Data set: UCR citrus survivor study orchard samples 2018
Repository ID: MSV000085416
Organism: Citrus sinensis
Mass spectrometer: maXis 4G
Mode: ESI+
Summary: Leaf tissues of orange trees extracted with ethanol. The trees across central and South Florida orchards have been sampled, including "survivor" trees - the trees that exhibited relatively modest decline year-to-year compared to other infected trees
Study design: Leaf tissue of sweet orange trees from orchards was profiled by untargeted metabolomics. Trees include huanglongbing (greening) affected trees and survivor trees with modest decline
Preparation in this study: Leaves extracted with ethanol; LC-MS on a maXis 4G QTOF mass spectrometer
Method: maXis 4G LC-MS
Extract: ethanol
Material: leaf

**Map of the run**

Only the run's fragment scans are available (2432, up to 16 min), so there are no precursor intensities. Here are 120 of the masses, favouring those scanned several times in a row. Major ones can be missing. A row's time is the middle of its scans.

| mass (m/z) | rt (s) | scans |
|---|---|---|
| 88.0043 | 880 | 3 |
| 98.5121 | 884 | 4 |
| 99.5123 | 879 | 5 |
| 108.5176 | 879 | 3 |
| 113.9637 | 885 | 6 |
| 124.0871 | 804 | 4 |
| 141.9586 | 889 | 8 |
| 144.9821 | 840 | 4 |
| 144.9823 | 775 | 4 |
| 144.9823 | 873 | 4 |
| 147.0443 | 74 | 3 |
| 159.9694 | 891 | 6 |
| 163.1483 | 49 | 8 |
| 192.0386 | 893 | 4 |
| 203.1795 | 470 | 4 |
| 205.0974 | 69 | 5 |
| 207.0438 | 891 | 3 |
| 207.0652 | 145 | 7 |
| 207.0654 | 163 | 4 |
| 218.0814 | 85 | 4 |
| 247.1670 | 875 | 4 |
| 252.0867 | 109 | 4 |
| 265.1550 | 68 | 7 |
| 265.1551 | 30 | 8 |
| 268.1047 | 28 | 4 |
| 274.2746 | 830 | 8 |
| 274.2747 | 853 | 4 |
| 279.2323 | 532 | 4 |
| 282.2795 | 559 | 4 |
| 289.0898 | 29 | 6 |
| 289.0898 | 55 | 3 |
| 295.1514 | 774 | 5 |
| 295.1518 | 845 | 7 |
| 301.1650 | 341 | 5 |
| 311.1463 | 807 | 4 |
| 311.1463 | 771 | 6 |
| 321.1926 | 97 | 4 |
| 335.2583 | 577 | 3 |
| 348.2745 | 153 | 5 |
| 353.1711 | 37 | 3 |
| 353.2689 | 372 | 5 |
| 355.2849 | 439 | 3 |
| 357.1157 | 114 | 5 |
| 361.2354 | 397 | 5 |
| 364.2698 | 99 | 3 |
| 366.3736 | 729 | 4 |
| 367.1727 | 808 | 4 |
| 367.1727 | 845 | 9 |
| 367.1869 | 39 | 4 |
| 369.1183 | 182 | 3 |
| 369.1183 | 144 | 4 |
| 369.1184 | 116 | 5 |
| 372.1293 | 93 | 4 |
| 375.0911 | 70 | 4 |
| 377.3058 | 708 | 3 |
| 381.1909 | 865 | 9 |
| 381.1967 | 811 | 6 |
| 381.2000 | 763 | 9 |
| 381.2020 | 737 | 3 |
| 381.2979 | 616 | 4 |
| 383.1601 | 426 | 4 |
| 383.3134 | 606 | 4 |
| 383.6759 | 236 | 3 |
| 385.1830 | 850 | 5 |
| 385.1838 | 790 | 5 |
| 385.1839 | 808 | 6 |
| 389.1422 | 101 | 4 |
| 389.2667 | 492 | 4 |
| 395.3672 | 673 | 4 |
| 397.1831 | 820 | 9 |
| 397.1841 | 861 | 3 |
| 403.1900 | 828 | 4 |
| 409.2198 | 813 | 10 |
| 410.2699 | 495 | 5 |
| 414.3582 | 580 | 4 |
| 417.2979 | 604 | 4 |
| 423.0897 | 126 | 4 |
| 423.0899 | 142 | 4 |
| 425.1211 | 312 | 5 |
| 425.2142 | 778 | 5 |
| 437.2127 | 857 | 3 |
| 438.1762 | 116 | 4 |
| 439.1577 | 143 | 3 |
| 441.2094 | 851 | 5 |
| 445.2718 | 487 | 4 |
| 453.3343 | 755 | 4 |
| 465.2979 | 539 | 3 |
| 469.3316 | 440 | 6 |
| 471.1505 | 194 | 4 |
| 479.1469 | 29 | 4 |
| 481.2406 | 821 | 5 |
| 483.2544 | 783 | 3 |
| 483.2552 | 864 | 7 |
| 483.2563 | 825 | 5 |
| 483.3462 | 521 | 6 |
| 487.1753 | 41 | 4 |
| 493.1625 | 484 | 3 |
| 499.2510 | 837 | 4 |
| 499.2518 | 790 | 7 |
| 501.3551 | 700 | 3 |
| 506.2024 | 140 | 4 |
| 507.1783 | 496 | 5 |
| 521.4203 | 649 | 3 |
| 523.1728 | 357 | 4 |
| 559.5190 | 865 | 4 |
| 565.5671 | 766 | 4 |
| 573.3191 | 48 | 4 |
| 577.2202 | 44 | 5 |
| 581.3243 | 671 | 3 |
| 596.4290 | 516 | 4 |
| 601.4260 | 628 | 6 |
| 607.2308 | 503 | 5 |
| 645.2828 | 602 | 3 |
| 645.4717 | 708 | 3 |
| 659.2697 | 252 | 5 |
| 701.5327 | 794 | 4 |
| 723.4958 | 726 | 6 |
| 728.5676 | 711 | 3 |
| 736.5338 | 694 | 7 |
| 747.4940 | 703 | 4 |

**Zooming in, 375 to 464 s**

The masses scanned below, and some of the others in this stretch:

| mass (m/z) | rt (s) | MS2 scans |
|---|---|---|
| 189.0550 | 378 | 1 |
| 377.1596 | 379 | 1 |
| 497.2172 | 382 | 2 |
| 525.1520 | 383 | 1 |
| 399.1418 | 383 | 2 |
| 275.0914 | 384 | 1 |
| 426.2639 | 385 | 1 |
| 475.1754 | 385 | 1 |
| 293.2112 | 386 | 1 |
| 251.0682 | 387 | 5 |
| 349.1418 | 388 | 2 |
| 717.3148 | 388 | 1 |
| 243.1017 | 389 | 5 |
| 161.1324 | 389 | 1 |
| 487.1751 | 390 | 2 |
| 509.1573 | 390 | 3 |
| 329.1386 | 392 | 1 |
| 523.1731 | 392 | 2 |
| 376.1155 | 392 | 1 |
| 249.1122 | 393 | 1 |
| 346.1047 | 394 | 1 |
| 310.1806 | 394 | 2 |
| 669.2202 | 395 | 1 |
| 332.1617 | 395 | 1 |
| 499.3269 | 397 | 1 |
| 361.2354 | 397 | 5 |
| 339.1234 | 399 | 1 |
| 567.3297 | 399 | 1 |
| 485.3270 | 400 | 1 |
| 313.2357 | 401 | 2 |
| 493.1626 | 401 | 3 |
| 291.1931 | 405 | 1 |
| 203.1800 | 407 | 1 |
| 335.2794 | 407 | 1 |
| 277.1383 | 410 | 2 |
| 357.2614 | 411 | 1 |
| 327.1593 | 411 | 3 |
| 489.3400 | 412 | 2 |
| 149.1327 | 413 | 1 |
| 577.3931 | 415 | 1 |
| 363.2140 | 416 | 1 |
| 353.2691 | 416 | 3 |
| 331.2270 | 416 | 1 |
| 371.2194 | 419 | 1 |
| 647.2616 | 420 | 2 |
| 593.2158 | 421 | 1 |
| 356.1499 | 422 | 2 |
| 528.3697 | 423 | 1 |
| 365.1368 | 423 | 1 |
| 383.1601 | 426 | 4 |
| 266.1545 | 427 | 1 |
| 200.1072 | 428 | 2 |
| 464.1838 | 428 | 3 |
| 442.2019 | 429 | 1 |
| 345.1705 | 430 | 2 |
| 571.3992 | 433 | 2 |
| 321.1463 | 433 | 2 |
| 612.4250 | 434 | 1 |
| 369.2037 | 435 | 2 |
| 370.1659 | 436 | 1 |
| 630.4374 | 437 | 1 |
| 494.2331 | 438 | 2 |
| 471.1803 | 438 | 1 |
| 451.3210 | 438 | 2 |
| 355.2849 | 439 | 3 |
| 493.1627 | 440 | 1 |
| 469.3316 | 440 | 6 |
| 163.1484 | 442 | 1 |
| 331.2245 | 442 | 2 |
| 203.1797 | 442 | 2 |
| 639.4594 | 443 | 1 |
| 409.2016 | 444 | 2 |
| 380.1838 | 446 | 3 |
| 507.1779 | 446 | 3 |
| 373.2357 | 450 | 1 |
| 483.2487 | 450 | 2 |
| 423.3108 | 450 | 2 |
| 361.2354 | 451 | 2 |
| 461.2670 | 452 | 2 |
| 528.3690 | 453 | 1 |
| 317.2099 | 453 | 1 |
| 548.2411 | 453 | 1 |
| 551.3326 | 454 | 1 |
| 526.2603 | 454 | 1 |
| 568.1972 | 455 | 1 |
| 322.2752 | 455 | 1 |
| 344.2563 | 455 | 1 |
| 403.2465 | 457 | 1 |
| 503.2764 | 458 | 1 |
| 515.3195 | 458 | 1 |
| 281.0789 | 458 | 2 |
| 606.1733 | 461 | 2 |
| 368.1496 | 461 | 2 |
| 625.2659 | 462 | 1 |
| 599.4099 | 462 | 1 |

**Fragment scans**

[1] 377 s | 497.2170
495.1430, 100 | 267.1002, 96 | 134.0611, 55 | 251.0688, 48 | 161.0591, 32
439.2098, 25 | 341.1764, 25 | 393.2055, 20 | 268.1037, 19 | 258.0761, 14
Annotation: Ion formula probably C28H33O8+.

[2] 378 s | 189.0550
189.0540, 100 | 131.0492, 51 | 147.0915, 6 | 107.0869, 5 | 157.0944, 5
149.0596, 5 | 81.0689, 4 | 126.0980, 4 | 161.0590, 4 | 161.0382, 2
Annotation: Ion formula probably C11H9O3+. Confidence 0.86.
Candidates for C11H8O3 [M+H]+, with the chance of each: 1-benzofuran-3-yl(oxiran-2-yl)methanone, O=C(c1coc2ccccc12)C1CO1 (10%) | something else (90%)
Assigned peaks: 131.0492 C9H7O+ (C2H2O2 lost) | 161.0590 C10H9O2+ (CO lost) | 189.0540 C11H9O3+ (precursor)

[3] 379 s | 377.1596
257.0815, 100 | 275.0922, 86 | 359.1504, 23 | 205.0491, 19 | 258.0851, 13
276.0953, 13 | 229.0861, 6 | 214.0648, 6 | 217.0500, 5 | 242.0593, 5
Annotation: Likely formula C20H24O7 ([M+H]+, ion C20H25O7+). Confidence 0.98. Likely class: Coumarins and derivatives.
Assigned peaks: 205.0491 C11H9O4+ | 217.0500 C12H9O4+ | 229.0861 C14H13O3+ | 257.0815 C15H13O4+ | 275.0922 C15H15O5+

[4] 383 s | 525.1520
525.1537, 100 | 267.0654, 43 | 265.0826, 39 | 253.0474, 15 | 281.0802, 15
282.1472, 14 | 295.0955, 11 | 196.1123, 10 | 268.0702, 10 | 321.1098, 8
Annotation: Ion formula probably C29H26NaO8+. Confidence 0.57.
Assigned peaks: 253.0474 C13H10NaO4+ | 265.0826 C15H14NaO3+ | 267.0654 C16H11O4+ | 281.0802 C17H13O4+ | 295.0955 C18H15O4+ | 321.1098 C18H18NaO4+ | 525.1537 C29H26NaO8+ (precursor)

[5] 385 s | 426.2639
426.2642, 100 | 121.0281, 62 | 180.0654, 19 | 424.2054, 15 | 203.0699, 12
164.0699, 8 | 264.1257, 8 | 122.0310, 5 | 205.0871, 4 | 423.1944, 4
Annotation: Ion formula probably C26H36NO4+. Confidence 0.53.
Assigned peaks: 121.0281 C7H5O2+ | 164.0699 C9H10NO2+ | 180.0654 C9H10NO3+ | 203.0699 C12H11O3+ | 426.2642 C26H36NO4+ (precursor)

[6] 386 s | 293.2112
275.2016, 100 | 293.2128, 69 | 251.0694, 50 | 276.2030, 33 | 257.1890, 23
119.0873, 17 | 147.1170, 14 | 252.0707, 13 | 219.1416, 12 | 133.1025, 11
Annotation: Neutral losses: 2 H2O to 257.1890. Fragments with one fitting formula: 147.1170 C11H15+.

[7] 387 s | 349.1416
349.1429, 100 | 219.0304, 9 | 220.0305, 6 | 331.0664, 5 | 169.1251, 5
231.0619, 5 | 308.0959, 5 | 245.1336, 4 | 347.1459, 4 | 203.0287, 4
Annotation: Composition C20H22NaO4+; not identified further. This ion alone may not settle the call.

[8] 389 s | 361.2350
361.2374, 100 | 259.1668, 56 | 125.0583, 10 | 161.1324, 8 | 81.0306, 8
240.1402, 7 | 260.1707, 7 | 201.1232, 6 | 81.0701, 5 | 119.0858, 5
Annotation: Tentative formulas, best first: C20H34NaO4+ 0.09. Fragments with one fitting formula: 161.1324 C12H17+, 119.0858 C9H11+, 81.0701 C6H9+.

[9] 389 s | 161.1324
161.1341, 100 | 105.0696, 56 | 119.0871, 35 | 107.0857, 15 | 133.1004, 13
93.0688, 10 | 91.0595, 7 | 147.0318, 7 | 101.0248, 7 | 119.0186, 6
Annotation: Neutral losses: C2H4 to 133.1004, C4H8 to 105.0696, C5H8 to 93.0688. Fragments with one fitting formula: 107.0857 C8H11+, 105.0696 C8H9+.

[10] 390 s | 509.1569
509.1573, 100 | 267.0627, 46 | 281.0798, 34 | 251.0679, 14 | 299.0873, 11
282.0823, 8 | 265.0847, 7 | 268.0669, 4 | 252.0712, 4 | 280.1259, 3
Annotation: Ion formula probably C29H26NaO7+. Confidence 0.74.
Assigned peaks: 251.0679 C14H12NaO3+ | 267.0627 C14H12NaO4+ | 281.0798 C17H13O4+ | 509.1573 C29H26NaO7+ (precursor)

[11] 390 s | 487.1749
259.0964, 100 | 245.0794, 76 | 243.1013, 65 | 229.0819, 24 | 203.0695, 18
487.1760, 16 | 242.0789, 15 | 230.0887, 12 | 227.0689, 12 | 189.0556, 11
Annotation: Ion formula probably C29H27O7+. This ion alone may not settle the call. Confidence 0.73.
Assigned peaks: 203.0695 C12H11O3+ | 242.0789 C11H14O6+• | 243.1013 C15H15O3+ | 259.0964 C15H15O4+ | 487.1760 C29H27O7+ (precursor)

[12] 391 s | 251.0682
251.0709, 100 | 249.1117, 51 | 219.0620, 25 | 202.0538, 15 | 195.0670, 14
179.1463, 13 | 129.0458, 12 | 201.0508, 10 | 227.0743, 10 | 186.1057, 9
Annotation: No annotation.

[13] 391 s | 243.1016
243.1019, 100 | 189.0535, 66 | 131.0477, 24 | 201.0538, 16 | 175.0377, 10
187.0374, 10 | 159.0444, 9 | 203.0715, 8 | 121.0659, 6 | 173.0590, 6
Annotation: Composition C15H15O3+; not identified further. This scan alone may not settle the call.

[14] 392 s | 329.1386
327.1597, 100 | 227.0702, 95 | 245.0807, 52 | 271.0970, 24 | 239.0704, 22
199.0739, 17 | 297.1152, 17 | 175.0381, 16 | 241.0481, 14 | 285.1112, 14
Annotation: Ion formula probably C19H21O5+. Confidence 0.53.
Assigned peaks: 175.0381 C10H7O3+ | 227.0702 C14H11O3+ | 239.0704 C15H11O3+ (C4H10O2 lost) | 245.0807 C14H13O4+ (C5H8O lost) | 271.0970 C16H15O4+ (C3H6O lost) | 285.1112 C17H17O4+ (C2H4O lost)

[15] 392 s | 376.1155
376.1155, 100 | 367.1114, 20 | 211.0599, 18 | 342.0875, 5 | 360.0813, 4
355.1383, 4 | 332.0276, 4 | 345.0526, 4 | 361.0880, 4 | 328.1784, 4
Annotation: Ion formula probably C20H19NNaO5+. This scan alone may not settle the call.

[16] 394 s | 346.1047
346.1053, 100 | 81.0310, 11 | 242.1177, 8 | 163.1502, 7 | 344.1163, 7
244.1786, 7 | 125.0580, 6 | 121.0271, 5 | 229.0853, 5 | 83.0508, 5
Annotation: Ion formula probably C19H17NNaO4+. This ion alone may not settle the call.

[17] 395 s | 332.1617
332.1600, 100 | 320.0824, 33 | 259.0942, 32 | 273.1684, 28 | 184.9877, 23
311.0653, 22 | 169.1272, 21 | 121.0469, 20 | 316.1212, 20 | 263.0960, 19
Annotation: Ion formula probably C20H23NNaO2+. This ion alone may not settle the call.

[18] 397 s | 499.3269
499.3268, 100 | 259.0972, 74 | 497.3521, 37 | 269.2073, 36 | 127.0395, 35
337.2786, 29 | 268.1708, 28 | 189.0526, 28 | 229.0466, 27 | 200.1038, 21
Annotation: Ion formula probably C27H47O8+. This scan alone may not settle the call.

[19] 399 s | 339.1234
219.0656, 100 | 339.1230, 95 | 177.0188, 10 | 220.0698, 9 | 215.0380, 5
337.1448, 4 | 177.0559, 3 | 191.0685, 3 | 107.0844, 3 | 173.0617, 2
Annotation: Likely formula C20H18O5 ([M+H]+, ion C20H19O5+). This scan alone may not settle the call. Confidence 0.75.
Assigned peaks: 177.0188 C9H5O4+ | 219.0656 C12H11O4+ | 339.1230 C20H19O5+ (precursor)

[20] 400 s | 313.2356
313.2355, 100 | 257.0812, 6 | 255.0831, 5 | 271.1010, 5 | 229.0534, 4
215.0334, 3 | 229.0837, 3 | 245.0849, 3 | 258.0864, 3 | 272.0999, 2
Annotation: Composition C16H34NaO4+; not identified further. This ion alone may not settle the call.

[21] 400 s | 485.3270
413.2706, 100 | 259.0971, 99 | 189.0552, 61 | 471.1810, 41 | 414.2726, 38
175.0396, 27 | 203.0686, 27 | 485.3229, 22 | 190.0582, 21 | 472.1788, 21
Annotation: Composition C30H45O5+; not identified further.

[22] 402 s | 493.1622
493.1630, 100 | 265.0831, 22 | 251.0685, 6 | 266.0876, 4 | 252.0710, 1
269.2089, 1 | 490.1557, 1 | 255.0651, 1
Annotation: Likely formula C29H26O6 ([M+Na]+, ion C29H26NaO6+). Confidence 0.82. Likely class: Coumarins and derivatives.
Assigned peaks: 251.0685 C14H12NaO3+ | 265.0831 C15H14NaO3+ | 493.1630 C29H26NaO6+ (precursor)

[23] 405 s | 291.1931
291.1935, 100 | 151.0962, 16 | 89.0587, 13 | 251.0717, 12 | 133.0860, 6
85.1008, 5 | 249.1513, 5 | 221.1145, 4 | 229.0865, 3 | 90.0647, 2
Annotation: Fragments with one fitting formula: 133.0860 C6H13O3+, 85.1008 C6H13+.

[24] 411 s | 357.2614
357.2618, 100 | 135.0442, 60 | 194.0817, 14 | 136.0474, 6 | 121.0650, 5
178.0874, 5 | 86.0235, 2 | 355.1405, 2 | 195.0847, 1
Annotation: Composition C18H38NaO5+; not identified further. This ion alone may not settle the call.

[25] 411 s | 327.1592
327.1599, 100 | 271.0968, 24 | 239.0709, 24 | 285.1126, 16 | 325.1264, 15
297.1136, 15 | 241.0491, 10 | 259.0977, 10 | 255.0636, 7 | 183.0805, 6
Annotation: Likely formula C20H22O4 ([M+H]+, ion C20H23O4+). This scan alone may not settle the call. Confidence 0.73.
Candidates for C20H22O4 [M+H]+, with the chance of each: Dentatin, C=CC(C)(C)c1c2c(c(OC)c3ccc(=O)oc13)C=CC(C)(C)O2 (22%) | C=CC(C)(C)c1c(OC)c2c(c3ccc(=O)oc13)OC(C)(C)C=C2 (10%) | Dehydrodieugenol, C=CCc1cc(OC)c(O)c(-c2cc(CC=C)cc(OC)c2O)c1 (8%) | C=CCc1cc(OC)c(O)c(-c2cc(CC=C)c(O)c(OC)c2)c1 (7%) | something else (53%)
Assigned peaks: 183.0805 C13H11O+ | 239.0709 C15H11O3+ (C5H12O lost) | 241.0491 C14H9O4+ (C6H14 lost) | 271.0968 C16H15O4+ (C4H8 lost) | 285.1126 C17H17O4+ (C3H6 lost) | 327.1599 C20H23O4+ (precursor)

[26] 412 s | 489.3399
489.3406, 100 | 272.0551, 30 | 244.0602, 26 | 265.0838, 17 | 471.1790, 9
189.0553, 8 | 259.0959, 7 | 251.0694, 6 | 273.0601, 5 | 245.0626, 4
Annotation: Ion formula probably C24H50NaO8+. This ion alone may not settle the call.

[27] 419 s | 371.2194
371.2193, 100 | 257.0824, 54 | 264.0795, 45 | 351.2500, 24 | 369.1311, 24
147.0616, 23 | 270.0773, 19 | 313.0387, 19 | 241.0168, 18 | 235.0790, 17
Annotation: Unknown.

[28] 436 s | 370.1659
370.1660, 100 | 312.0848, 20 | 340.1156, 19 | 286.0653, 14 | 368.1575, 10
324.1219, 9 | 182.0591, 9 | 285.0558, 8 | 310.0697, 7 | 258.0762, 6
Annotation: Ion formula probably C21H24NO5+. This scan alone may not settle the call.

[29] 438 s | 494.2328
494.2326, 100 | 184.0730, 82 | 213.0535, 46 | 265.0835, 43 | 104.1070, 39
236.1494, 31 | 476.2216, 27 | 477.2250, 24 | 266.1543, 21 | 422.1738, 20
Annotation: Neutral losses: H2O to 476.2216. Fragments with one fitting formula: 104.1070 C5H14NO+.

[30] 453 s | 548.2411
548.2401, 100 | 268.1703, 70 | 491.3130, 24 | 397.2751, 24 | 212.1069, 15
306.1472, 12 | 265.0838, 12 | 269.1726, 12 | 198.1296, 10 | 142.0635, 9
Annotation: Not annotated.

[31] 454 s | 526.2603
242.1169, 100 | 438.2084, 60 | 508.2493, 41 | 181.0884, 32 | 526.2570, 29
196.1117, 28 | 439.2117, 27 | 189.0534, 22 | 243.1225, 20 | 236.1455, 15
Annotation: Neutral losses: H2O to 508.2493.

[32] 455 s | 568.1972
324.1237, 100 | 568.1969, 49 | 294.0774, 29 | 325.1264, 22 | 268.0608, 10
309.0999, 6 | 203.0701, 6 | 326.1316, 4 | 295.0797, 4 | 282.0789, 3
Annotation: [M+H]+ of C33H29NO8; best candidate, uncertain: Cn1c2c(OC3c4c(ccc5ccc(=O)oc45)OC(C)(C)C3O)cccc2c(=O)c2c(O)cc3c(c21)C=CC(C)(C)O3. Confidence 0.63. Likely class: Quinolines and derivatives.
Candidates for C33H29NO8 [M+H]+, with the chance of each: Cn1c2c(OC3c4c(ccc5ccc(=O)oc45)OC(C)(C)C3O)cccc2c(=O)c2c(O)cc3c(c21)C=CC(C)(C)O3 (63%) | something else (37%)
Assigned peaks: 203.0701 C12H11O3+ | 268.0608 C15H10NO4+ | 324.1237 C19H18NO4+ | 568.1969 C33H30NO8+ (precursor)

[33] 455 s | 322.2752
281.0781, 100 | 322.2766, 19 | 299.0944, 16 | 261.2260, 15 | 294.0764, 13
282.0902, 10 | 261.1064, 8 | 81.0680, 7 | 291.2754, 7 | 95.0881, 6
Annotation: Composition C20H36NO2+; not identified further. This scan alone may not settle the call. Much of the strong signal is not assigned to this ion.

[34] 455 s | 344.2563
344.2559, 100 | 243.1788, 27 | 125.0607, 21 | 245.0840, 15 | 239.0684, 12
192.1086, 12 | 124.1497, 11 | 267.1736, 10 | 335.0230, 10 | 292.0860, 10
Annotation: Composition C20H35NNaO2+; not identified further. This ion alone may not settle the call.

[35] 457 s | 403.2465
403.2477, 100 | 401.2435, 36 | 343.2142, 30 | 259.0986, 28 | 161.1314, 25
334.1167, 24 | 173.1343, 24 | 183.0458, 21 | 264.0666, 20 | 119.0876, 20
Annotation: Ion formula probably C22H36NaO5+. This scan alone may not settle the call. Much of the strong signal is not assigned to this ion.

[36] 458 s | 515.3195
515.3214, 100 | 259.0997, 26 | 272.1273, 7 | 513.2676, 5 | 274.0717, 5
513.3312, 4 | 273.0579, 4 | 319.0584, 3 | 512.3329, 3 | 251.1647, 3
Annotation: Unknown.

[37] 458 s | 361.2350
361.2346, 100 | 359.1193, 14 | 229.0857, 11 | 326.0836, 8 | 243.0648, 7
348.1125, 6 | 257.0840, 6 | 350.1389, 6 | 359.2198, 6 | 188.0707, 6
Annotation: Ion formula probably C20H34NaO4+. This scan alone may not settle the call.

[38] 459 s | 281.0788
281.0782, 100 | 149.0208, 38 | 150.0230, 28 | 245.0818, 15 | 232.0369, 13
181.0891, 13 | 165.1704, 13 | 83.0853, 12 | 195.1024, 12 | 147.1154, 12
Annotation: Fragments with one fitting formula: 83.0853 C6H11+.

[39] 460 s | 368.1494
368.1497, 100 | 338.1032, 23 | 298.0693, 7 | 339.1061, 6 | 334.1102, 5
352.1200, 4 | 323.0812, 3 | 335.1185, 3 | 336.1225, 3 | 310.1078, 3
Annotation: Likely formula C21H21NO5 ([M+H]+, ion C21H22NO5+). This scan alone may not settle the call. Confidence 0.77.
Assigned peaks: 310.1078 C18H16NO4+ (C3H6O lost) | 336.1225 C20H18NO4+ (CH4O lost) | 338.1032 C19H16NO5+ (C2H6 lost) | 368.1497 C21H22NO5+ (precursor)

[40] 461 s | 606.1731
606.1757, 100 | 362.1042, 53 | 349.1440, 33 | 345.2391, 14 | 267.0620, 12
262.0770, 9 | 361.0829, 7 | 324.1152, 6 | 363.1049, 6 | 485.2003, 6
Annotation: Composition C33H29NNaO9+; not identified further. This scan alone may not settle the call.

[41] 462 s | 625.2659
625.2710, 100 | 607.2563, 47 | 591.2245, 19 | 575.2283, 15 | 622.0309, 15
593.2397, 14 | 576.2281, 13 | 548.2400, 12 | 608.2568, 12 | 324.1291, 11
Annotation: Neutral losses: H2O to 607.2563, CH4O to 593.2397.

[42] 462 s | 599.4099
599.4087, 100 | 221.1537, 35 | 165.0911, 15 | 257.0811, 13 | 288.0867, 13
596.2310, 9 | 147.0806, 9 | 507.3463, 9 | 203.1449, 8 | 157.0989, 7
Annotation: Ion formula probably C40H55O4+.

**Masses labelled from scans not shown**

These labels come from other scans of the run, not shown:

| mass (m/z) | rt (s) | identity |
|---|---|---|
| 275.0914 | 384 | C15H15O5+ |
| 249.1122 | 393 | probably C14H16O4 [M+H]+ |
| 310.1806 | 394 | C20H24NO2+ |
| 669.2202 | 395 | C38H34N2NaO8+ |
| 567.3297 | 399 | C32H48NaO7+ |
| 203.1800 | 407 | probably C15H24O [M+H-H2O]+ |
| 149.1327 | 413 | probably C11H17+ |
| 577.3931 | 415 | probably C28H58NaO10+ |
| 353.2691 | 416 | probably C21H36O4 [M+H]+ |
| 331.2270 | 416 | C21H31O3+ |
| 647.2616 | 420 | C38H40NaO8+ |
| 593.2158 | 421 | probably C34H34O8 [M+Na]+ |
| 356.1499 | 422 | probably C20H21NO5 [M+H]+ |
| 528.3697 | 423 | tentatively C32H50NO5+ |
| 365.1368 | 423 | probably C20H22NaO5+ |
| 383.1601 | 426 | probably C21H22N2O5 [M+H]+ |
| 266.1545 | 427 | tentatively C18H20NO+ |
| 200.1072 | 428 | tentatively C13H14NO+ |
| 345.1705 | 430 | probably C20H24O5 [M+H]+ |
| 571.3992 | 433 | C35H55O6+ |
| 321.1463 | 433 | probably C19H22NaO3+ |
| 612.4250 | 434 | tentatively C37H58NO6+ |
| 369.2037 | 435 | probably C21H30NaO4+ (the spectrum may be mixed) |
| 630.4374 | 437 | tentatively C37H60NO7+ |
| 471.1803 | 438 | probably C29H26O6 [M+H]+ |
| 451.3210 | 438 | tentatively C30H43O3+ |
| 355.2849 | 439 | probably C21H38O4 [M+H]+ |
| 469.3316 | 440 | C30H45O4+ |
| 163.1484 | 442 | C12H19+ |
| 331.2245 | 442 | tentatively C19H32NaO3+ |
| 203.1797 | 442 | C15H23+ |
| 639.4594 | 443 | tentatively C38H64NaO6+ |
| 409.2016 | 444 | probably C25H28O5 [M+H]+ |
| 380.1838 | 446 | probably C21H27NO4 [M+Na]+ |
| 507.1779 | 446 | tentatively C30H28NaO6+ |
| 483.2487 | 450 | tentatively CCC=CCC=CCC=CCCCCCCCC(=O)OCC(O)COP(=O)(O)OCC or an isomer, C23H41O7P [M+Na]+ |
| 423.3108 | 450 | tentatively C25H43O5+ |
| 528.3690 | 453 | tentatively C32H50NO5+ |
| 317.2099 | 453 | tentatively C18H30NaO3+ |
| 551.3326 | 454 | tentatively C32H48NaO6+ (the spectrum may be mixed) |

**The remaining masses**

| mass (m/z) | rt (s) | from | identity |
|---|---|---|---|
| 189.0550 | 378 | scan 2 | tentatively C11H9O3+ |
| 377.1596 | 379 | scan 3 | probably C20H24O7 [M+H]+ |
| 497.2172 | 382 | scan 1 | tentatively C28H33O8+ |
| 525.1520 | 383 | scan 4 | tentatively C29H26NaO8+ |
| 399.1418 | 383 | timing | probably [M+Na]+ of the molecule that gives 377.1596 (C20H24O7) |
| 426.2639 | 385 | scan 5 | tentatively C26H36NO4+ |
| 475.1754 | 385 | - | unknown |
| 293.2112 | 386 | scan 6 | unknown |
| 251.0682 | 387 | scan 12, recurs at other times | unknown (perhaps background, or a peak's tail) |
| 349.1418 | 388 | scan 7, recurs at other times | probably C20H22NaO4+ (perhaps background, or a peak's tail) |
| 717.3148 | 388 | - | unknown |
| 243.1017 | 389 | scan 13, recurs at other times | probably C15H15O3+ (perhaps background, or a peak's tail) |
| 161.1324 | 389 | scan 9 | unknown |
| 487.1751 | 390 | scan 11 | tentatively C29H27O7+ |
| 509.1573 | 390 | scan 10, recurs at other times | tentatively C29H26NaO7+ (perhaps background, or a peak's tail) |
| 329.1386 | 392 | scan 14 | tentatively C19H21O5+ |
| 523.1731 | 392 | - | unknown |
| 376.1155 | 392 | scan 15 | tentatively C20H19NNaO5+ |
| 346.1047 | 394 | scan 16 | tentatively C19H17NNaO4+ |
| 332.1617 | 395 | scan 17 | tentatively C20H23NNaO2+ |
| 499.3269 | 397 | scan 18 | tentatively C27H47O8+ |
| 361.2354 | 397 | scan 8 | unknown |
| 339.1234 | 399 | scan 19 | probably C20H18O5 [M+H]+ |
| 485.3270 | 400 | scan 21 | probably C30H45O5+ |
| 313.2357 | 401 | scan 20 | probably C16H34NaO4+ |
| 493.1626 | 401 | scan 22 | probably C29H26O6 [M+Na]+ |
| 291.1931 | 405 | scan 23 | unknown |
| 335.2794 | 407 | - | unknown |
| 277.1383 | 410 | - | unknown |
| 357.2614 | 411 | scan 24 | probably C18H38NaO5+ |
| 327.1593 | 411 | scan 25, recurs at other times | probably C20H22O4 [M+H]+ (perhaps background, or a peak's tail) |
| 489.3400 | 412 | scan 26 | tentatively C24H50NaO8+ |
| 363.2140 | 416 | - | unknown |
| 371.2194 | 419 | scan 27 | unknown |
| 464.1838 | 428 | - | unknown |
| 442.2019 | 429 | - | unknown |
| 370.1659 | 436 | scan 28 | tentatively C21H24NO5+ |
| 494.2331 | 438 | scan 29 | unknown |
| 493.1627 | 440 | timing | probably [M+Na]+ of the molecule that gives 471.1803 (C29H26O6) |
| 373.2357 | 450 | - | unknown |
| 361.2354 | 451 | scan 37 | tentatively C20H34NaO4+ |
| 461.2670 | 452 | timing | probably [M+H]+ of the molecule that gives 483.2487 (tentatively CCC=CCC=CCC=CCCCCCCCC(=O)OCC(O)COP(=O)(O)OCC or an isomer) |
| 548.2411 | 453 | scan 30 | unknown |
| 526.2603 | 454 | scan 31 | unknown |
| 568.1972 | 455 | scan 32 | tentatively Cn1c2c(OC3c4c(ccc5ccc(=O)oc45)OC(C)(C)C3O)cccc2c(=O)c2c(O)cc3c(c21)C=CC(C)(C)O3, C33H29NO8 [M+H]+ |
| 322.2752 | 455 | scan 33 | probably C20H36NO2+ (the spectrum may be mixed) |
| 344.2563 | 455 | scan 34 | probably C20H35NNaO2+ |
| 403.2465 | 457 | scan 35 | tentatively C22H36NaO5+ (the spectrum may be mixed) |
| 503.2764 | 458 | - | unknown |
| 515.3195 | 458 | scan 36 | unknown |
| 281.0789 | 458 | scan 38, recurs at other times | unknown (perhaps background, or a peak's tail) |
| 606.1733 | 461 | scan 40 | probably C33H29NNaO9+ |
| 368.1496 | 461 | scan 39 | probably C21H21NO5 [M+H]+ |
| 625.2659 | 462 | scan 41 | unknown |
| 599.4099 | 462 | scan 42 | tentatively C40H55O4+ |

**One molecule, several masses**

- At 379 s, 2 masses probably come from one molecule, C20H24O7: 377.1596 [M+H]+ and 399.1418 [M+Na]+.
- At 438 s, 2 masses probably come from one molecule, C29H26O6: 471.1803 [M+H]+ and 493.1627 [M+Na]+.
- At 450 s, 2 masses probably come from one molecule, tentatively CCC=CCC=CCC=CCCCCCCCC(=O)OCC(O)COP(=O)(O)OCC or an isomer (C23H41O7P): 483.2487 [M+Na]+ and 461.2670 [M+H]+.